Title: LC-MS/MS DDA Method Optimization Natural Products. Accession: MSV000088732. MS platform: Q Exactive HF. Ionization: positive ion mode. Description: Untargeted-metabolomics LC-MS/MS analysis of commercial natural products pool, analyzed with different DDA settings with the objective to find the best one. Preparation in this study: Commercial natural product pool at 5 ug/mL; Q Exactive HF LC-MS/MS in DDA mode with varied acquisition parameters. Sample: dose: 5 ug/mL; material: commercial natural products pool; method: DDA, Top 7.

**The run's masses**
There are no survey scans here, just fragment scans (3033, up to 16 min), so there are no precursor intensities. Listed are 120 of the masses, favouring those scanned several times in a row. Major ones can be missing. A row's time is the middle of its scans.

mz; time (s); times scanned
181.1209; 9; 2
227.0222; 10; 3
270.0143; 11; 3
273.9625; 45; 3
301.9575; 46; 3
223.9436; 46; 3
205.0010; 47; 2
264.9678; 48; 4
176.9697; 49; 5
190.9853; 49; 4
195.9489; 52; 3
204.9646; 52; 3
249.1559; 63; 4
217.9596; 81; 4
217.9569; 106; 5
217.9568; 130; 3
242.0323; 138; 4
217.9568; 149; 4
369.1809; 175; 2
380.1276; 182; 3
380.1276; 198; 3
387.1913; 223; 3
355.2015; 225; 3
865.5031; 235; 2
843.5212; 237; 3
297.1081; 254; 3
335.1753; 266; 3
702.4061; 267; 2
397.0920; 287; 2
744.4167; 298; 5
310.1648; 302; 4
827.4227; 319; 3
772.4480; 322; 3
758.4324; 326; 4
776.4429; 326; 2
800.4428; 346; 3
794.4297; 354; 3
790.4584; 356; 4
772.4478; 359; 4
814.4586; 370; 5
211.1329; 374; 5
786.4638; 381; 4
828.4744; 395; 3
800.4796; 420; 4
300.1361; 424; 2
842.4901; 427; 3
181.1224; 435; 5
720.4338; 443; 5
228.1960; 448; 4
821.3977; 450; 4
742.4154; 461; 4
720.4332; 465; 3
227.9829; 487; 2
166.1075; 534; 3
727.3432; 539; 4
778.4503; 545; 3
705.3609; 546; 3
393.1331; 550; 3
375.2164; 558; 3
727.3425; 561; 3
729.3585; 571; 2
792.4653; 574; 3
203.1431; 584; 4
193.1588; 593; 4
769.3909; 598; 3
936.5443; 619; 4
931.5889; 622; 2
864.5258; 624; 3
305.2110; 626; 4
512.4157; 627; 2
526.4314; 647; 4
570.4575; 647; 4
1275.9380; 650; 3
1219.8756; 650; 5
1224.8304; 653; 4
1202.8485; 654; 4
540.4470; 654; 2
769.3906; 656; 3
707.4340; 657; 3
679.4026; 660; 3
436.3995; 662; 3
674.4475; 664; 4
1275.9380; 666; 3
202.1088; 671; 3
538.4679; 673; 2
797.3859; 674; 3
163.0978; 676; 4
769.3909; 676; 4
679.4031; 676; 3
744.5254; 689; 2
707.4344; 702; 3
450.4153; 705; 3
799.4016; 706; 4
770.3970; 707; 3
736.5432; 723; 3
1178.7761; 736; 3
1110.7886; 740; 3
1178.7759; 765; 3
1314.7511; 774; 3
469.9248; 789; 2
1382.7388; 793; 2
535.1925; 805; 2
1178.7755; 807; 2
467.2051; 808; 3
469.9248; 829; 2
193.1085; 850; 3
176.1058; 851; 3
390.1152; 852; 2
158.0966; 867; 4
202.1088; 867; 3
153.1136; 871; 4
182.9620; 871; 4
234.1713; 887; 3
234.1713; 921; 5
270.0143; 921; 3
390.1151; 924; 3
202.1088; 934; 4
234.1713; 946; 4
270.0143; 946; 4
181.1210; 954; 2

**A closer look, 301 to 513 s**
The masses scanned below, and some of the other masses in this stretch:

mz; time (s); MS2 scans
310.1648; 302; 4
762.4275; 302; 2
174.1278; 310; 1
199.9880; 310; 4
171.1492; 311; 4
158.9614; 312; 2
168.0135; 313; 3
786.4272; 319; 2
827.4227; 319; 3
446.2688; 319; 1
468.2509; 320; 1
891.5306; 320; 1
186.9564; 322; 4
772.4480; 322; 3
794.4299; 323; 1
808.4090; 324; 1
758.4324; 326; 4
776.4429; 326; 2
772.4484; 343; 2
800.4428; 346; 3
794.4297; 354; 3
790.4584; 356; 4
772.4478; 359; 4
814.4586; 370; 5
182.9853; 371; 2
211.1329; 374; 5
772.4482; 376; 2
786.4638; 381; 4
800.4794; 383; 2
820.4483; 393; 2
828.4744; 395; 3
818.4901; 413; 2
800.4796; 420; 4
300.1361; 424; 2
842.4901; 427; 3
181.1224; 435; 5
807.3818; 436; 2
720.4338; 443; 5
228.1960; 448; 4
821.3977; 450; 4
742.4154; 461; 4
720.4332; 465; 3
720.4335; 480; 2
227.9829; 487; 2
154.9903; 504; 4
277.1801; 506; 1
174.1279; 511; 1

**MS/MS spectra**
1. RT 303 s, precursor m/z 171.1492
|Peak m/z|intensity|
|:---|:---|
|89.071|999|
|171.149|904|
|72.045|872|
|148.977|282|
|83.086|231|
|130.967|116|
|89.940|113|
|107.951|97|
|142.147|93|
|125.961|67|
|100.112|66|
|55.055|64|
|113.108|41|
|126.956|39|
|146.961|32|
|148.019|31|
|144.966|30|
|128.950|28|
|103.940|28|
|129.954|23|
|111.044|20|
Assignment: Ion C9H19N2O+, likely [M+H]+ of C9H18N2O; structure open. Estimated probability 0.87.
Peak formulas, by exact mass: 55.055 = C4H7+ (loss of C5H12N2O); 72.045 = C3H6NO+ (loss of C6H13N); 83.086 = C6H11+ (loss of C3H8N2O); 89.071 = C3H9N2O+ (loss of C6H10); 100.112 = C6H14N+ (loss of C3H5NO); 113.108 = C6H13N2+ (loss of C3H6O); 171.149 = C9H19N2O+ (precursor)
Ranked candidates for C9H18N2O [M+H]+: 3-Cyclohexyl-1,1-dimethylurea, CN(C)C(=O)NC1CCCCC1 49%; something else 51%

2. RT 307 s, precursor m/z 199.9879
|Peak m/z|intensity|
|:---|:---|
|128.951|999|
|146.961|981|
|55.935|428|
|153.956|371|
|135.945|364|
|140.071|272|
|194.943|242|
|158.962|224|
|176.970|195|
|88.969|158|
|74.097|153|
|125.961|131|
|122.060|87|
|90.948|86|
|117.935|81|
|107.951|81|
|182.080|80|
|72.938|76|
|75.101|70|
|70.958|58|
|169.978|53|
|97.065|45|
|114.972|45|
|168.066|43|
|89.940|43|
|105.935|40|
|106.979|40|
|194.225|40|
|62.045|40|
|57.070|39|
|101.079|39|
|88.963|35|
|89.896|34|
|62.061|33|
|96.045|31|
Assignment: Reads as inorganic or metal-containing ion. Estimated probability 0.80.

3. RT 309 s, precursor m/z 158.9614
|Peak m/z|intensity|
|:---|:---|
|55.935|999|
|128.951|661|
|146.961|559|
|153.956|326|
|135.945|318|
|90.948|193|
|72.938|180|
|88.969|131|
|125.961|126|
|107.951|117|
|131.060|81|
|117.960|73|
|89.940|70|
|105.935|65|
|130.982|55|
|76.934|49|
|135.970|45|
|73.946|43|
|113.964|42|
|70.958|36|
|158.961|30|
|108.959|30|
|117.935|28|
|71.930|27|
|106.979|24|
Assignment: Reads as salt cluster ion. Estimated probability 0.80.

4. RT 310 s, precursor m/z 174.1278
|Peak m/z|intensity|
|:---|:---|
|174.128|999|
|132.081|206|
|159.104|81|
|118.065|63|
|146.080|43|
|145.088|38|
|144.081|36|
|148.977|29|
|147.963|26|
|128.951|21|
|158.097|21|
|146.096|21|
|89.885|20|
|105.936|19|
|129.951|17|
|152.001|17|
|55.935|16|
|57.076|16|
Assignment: Likely 2,2,4-Trimethyl-1,2-dihydroquinoline, CC1=CC(C)(C)Nc2ccccc21 (C12H15N, [M+H]+). Estimated probability 0.89. Likely class: Quinolines and derivatives.
Peak formulas, by exact mass: 118.065 = C8H8N+ (loss of C4H8); 132.081 = C9H10N+ (loss of C3H6); 144.081 = C10H10N+ (loss of C2H6); 145.088 = C10H11N+•; 146.096 = C10H12N+ (loss of C2H4); 158.097 = C11H12N+ (loss of CH4); 159.104 = C11H13N+•; 174.128 = C12H16N+ (precursor)
Ranked candidates for C12H15N [M+H]+: 2,2,4-Trimethyl-1,2-dihydroquinoline, CC1=CC(C)(C)Nc2ccccc21 89%; something else 11%

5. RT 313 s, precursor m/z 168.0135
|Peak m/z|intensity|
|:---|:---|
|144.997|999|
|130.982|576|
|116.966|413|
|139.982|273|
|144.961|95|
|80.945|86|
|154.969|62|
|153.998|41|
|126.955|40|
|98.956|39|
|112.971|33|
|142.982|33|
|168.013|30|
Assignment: Reads as inorganic or metal-containing ion. Estimated probability 0.80.

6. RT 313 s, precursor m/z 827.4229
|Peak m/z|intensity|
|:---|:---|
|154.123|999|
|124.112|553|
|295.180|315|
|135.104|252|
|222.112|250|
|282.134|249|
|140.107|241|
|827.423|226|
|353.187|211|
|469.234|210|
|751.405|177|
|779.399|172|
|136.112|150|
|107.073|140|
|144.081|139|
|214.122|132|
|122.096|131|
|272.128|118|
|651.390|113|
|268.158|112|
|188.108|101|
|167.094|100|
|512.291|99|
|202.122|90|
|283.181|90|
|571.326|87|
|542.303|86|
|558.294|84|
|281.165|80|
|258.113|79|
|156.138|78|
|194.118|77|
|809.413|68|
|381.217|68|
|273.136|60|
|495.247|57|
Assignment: Ion C46H59N4O10+, likely [M+H]+ of C46H58N4O10; structure open. Estimated probability 0.86.
Peak formulas, by exact mass: 107.073 = C7H9N+•; 122.096 = C8H12N+; 124.112 = C8H14N+; 135.104 = C9H13N+•; 136.112 = C9H14N+; 140.107 = C8H14NO+; 144.081 = C10H10N+; 154.123 = C9H16NO+; 156.138 = C9H18NO+; 167.094 = C9H13NO2+•; 188.108 = C12H14NO+; 194.118 = C11H16NO2+; 202.122 = C13H16NO+; 214.122 = C14H16NO+; 222.112 = C12H16NO3+; 258.113 = C15H16NO3+; 268.158 = C17H20N2O+•; 272.128 = C16H18NO3+; 273.136 = C14H17N4O2+; 281.165 = C18H21N2O+; 282.134 = C14H20NO5+; 283.181 = C18H23N2O+; 295.180 = C19H23N2O+; 353.187 = C21H25N2O3+; 381.217 = C23H29N2O3+; 469.234 = C26H33N2O6+; 512.291 = C32H38N3O3+; 542.303 = C33H40N3O4+; 571.326 = C33H47O8+; 809.413 = C46H57N4O9+ (loss of H2O); 827.423 = C46H59N4O10+ (precursor)
Ranked candidates for C46H58N4O10 [M+H]+: CCC1(O)CC2CN(CCc3c([nH]c4ccccc34)C(C(=O)OC)(c3cc4c(cc3OC)N(C)C3C(O)(C(=O)OC)C(OC(C)=O)C5(CC)C=CC[N+]6([O-])CCC43C56)C2)C1 10%; CCC1(O)CC2CC(C(=O)OC)(c3cc4c(cc3OC)N(C)C3C(O)(C(=O)OC)C(OC(C)=O)C5(CC)C=CCN6CCC43C65)c3[nH]c4ccccc4c3CC[N+]([O-])(C2)C1 7%; CCC1(O)CC2CN(CCc3c([nH]c4ccccc34)C(C(=O)OC)(c3cc4c(cc3OC)N(C)C3C(O)(C(=O)OC)C(OC(=O)CO)C5(CC)C=CCN6CCC43C65)C2)C1 7%; something else 76%

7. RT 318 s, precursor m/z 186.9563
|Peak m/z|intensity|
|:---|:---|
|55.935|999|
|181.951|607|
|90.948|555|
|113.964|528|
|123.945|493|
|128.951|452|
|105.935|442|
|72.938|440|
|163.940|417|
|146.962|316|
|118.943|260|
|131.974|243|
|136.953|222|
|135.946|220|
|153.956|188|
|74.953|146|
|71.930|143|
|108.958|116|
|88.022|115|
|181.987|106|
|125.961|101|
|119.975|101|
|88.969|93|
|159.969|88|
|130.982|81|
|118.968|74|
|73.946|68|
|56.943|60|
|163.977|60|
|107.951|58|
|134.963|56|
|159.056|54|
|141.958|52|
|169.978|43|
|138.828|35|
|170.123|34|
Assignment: Reads as inorganic or metal-containing ion. Estimated probability 0.80.

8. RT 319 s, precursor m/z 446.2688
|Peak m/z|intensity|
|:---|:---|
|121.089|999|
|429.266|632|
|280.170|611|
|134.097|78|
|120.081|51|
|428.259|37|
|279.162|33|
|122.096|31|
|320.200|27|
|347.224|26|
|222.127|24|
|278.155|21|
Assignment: [M+H]+ of C29H35NO3; a weak lead is CN(C)c1ccc(C2CC3(C)C(CCC3(O)C#CCO)C3CCC4=CC(=O)CCC4=C23)cc1 or something close to it. Estimated probability 0.50.
Peak formulas, by exact mass: 120.081 = C8H10N+; 121.089 = C8H11N+•; 134.097 = C9H12N+; 280.170 = C19H22NO+ (loss of C10H14O2); 429.266 = C29H35NO2+•
Ranked candidates for C29H35NO3 [M+H]+: CN(C)c1ccc(C2CC3(C)C(CCC3(O)C#CCO)C3CCC4=CC(=O)CCC4=C23)cc1 16%; CC#CC1(O)CCC2C3CCC4=CC(=O)CCC4=C3C(c3ccc([N+](C)(C)[O-])cc3)CC21C 13%; CC#CC1(O)CCC2C3CCC4=CC(=O)CCC4=C3C(c3ccc(N(C)C)cc3)OCC21C 5%; CC#CC1(O)OCCC2C3CCC4=CC(=O)CCC4=C3C(c3ccc(N(C)C)cc3)CC21C 3%; CN(C)c1ccc(C2CC3(C)C(CCC34CCC(=O)O4)C3CCC4=CC(=O)CCC4=C23)cc1 3%; something else 60%

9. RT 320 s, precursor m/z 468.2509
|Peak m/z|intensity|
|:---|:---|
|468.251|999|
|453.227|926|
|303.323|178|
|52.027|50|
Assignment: Comes out with scan 8, and together they fit one molecule, C29H35NO3, as [M+H]+ there and [M+Na]+ here. That would make the ion C29H35NNaO3+.
Peak formulas, by exact mass: 453.227 = C28H32NNaO3+•; 468.251 = C29H35NNaO3+ (precursor)

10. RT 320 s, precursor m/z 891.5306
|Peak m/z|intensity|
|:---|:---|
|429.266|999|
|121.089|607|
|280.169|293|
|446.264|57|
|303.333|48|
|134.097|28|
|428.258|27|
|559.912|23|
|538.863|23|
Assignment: Appears at about the same time as scan 8, and together they fit one molecule, C29H35NO3, as [M+H]+ there and [2M+H]+ here. That would make the ion C58H71N2O6+.
Peak formulas, by exact mass: 121.089 = C8H11N+•; 280.169 = C19H22NO+; 429.266 = C29H35NO2+•

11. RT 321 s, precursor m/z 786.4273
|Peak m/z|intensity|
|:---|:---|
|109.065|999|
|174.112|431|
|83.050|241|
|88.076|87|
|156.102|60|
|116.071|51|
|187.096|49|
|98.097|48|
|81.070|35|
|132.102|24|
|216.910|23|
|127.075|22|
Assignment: Ion C39H64NO15+, likely [M+H]+ of C39H63NO15; structure open. Estimated probability 1.00.
Peak formulas, by exact mass: 83.050 = C5H7O+; 88.076 = C4H10NO+; 98.097 = C6H12N+; 109.065 = C7H9O+; 116.071 = C5H10NO2+; 156.102 = C8H14NO2+; 174.112 = C8H16NO3+; 187.096 = C9H15O4+

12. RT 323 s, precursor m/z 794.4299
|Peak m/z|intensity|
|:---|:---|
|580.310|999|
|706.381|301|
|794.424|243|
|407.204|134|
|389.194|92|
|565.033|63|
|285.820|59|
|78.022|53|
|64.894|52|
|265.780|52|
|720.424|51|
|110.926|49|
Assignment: Ion C39H65NNaO14+, likely [M+Na]+ of C39H65NO14; structure open. Estimated probability 0.97. Likely class: Organooxygen compounds.
Peak formulas, by exact mass: 389.194 = C20H30NaO6+; 407.204 = C20H32NaO7+; 580.310 = C28H47NNaO10+; 706.381 = C37H56NO12+; 794.424 = C39H65NNaO14+ (precursor)
Ranked candidates for C39H65NO14 [M+Na]+: CCCC(=O)OC1(C)CC(OC2C(C)OC(OC3C(CC=O)CC(C)C(O)C=CC=CCC(C)OC(=O)CC(O)C3OC)C(O)C2N(C)C)OC(C)C1O 8%; Leucomycin A5, CCCC(=O)OC1C(C)OC(OC2C(C)OC(OC3C(CC=O)CC(C)C(O)C=CC=CCC(C)OC(=O)CC(O)C3OC)C(O)C2N(C)C)CC1(C)O 7%; something else 85%

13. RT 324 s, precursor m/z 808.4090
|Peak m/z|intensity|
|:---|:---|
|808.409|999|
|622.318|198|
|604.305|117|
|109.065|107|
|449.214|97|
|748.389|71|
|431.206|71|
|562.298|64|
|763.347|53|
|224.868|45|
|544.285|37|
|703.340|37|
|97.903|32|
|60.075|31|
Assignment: [M+Na]+ of C39H63NO15; a weak lead is Leucomycin A8, COC1C(OC(C)=O)CC(=O)OC(C)CC=CC=CC(O)C(C)CC(CC=O)C1OC1OC(C)C(OC2CC(C)(O)C(OC(C)=O)C(C)O2)C(N(C)C)C1O or something close to it. Estimated probability 0.52. Likely class: Carboxylic acids and derivatives.
Peak formulas, by exact mass: 109.065 = C7H9O+; 449.214 = C22H34NaO8+; 562.298 = C28H45NNaO9+; 748.389 = C37H59NNaO13+ (loss of C2H4O2); 808.409 = C39H63NNaO15+ (precursor)
Ranked candidates for C39H63NO15 [M+Na]+: Leucomycin A8, COC1C(OC(C)=O)CC(=O)OC(C)CC=CC=CC(O)C(C)CC(CC=O)C1OC1OC(C)C(OC2CC(C)(O)C(OC(C)=O)C(C)O2)C(N(C)C)C1O 25%; COC1C(O)CC(=O)OC(C)CC=CC=CC(OC(C)=O)C(C)CC(CC=O)C1OC1OC(C)C(OC2CC(C)(O)C(OC(C)=O)C(C)O2)C(N(C)C)C1O 15%; COC1C(OC(C)=O)CC(=O)OC(C)CC=CC=CC(O)C(C)CC(CC=O)C1OC1OC(C)C(OC2CC(C)(OC(C)=O)C(O)C(C)O2)C(N(C)C)C1O 12%; something else 48%

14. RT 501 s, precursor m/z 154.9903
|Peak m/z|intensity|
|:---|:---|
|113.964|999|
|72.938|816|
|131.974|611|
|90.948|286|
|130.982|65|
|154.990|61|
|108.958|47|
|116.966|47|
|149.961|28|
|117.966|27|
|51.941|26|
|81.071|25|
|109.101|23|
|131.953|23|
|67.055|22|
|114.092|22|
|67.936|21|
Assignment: Reads as inorganic or metal-containing ion. Estimated probability 0.80.

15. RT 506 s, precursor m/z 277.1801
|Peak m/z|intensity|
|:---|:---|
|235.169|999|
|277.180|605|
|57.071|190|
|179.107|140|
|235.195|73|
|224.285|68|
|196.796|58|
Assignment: [M+H]+ of C17H24O3; a weak lead is (2,6-ditert-butyl-4-formylphenyl) acetate, CC(=O)Oc1c(C(C)(C)C)cc(C=O)cc1C(C)(C)C or something close to it. Estimated probability 0.50.
Peak formulas, by exact mass: 57.071 = C4H9+; 179.107 = C11H15O2+ (loss of C6H10O); 235.169 = C15H23O2+ (loss of C2H2O); 277.180 = C17H25O3+ (precursor)
Ranked candidates for C17H24O3 [M+H]+: (2,6-ditert-butyl-4-formylphenyl) acetate, CC(=O)Oc1c(C(C)(C)C)cc(C=O)cc1C(C)(C)C 21%; (2,4-ditert-butyl-6-formylphenyl) acetate, CC(=O)Oc1c(C=O)cc(C(C)(C)C)cc1C(C)(C)C 5%; (3,6-ditert-butyl-2-formylphenyl) acetate, CC(=O)Oc1c(C(C)(C)C)ccc(C(C)(C)C)c1C=O 3%; CC(=O)OC=C1C=C(C(C)(C)C)C(=O)C(C(C)(C)C)=C1 3%; something else 68%

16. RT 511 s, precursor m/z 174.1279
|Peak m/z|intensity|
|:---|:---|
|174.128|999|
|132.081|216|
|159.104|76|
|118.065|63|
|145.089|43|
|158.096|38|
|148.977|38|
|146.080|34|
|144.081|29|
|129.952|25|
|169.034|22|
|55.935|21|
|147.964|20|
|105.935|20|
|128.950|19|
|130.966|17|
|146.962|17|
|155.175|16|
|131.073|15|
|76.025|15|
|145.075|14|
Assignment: Likely 2,2,4-Trimethyl-1,2-dihydroquinoline, CC1=CC(C)(C)Nc2ccccc21 (C12H15N, [M+H]+). Estimated probability 0.88. Likely class: Quinolines and derivatives.
Peak formulas, by exact mass: 118.065 = C8H8N+ (loss of C4H8); 132.081 = C9H10N+ (loss of C3H6); 144.081 = C10H10N+ (loss of C2H6); 145.089 = C10H11N+•; 158.096 = C11H12N+ (loss of CH4); 159.104 = C11H13N+•; 174.128 = C12H16N+ (precursor)
Ranked candidates for C12H15N [M+H]+: 2,2,4-Trimethyl-1,2-dihydroquinoline, CC1=CC(C)(C)Nc2ccccc21 88%; something else 12%

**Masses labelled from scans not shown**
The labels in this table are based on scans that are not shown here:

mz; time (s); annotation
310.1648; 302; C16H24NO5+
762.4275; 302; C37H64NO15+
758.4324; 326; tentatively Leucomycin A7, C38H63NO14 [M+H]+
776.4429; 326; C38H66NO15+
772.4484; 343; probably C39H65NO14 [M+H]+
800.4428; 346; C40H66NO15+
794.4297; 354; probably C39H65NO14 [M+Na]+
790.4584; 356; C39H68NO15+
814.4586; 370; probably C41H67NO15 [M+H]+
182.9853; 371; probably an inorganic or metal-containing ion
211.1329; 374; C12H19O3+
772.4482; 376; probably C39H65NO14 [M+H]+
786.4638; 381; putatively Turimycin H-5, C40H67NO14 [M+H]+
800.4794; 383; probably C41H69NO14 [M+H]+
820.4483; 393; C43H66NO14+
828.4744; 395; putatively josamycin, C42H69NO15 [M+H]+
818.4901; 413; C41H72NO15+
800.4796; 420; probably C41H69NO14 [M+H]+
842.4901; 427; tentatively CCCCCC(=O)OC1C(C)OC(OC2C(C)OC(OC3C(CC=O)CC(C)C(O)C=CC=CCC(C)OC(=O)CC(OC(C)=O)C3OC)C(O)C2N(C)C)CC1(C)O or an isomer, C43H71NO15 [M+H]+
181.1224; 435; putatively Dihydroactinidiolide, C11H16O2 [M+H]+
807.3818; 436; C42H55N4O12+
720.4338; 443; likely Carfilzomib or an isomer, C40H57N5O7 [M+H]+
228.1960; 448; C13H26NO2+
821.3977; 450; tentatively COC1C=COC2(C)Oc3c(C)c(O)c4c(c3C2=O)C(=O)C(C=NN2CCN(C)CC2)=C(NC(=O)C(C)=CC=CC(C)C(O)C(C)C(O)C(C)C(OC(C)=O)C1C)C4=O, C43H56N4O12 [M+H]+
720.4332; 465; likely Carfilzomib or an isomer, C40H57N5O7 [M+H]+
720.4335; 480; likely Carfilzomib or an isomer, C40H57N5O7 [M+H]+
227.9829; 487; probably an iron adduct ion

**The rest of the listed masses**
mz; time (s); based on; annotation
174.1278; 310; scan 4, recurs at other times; likely 2,2,4-Trimethyl-1,2-dihydroquinoline, C12H15N [M+H]+, usually a lab contaminant (perhaps background, or a peak's tail)
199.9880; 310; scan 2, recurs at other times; probably an inorganic or metal-containing ion (perhaps background, or a peak's tail)
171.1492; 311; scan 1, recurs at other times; probably C9H18N2O [M+H]+ (perhaps background, or a peak's tail)
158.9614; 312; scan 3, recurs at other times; probably a salt cluster ion (perhaps background, or a peak's tail)
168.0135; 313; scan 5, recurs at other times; probably an inorganic or metal-containing ion (perhaps background, or a peak's tail)
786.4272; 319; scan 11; probably C39H63NO15 [M+H]+
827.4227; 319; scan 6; probably C46H58N4O10 [M+H]+
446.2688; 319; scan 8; tentatively CN(C)c1ccc(C2CC3(C)C(CCC3(O)C#CCO)C3CCC4=CC(=O)CCC4=C23)cc1 or an isomer, C29H35NO3 [M+H]+
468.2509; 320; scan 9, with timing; probably [M+Na]+ of the molecule that gives 446.2688 (C29H35NO3)
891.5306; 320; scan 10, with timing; probably [2M+H]+ of the molecule that gives 446.2688 (C29H35NO3)
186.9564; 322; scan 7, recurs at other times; probably an inorganic or metal-containing ion (perhaps background, or a peak's tail)
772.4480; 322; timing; probably [M+H]+ of the molecule that gives 794.4299 (C39H65NO14)
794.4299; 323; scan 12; probably C39H65NO14 [M+Na]+
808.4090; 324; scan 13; tentatively Leucomycin A8 or an isomer, C39H63NO15 [M+Na]+
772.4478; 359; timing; probably [M+H]+ of the molecule that gives 794.4297 (C39H65NO14)
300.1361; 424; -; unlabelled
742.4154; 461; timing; probably [M+Na]+ of the molecule that gives 720.4332 (likely Carfilzomib or an isomer)
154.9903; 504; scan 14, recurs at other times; probably an inorganic or metal-containing ion (perhaps background, or a peak's tail)
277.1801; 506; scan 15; tentatively (2,6-ditert-butyl-4-formylphenyl) acetate or an isomer, C17H24O3 [M+H]+, usually a lab contaminant
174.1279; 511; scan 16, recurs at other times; likely 2,2,4-Trimethyl-1,2-dihydroquinoline, C12H15N [M+H]+, usually a lab contaminant (perhaps background, or a peak's tail)

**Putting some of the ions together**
- At 319 s, 3 masses probably come from one molecule, tentatively CN(C)c1ccc(C2CC3(C)C(CCC3(O)C#CCO)C3CCC4=CC(=O)CCC4=C23)cc1 or an isomer (C29H35NO3): 446.2688 [M+H]+, 468.2509 [M+Na]+ and 891.5306 [2M+H]+.
- At 323 s, 2 masses probably come from one molecule, C39H65NO14: 794.4299 [M+Na]+ and 772.4480 [M+H]+.
- At 354 s, 2 masses probably come from one molecule, C39H65NO14: 794.4297 [M+Na]+ and 772.4478 [M+H]+.
- At 465 s, 2 masses probably come from one molecule, likely Carfilzomib or an isomer (C40H57N5O7): 720.4332 [M+H]+ and 742.4154 [M+Na]+.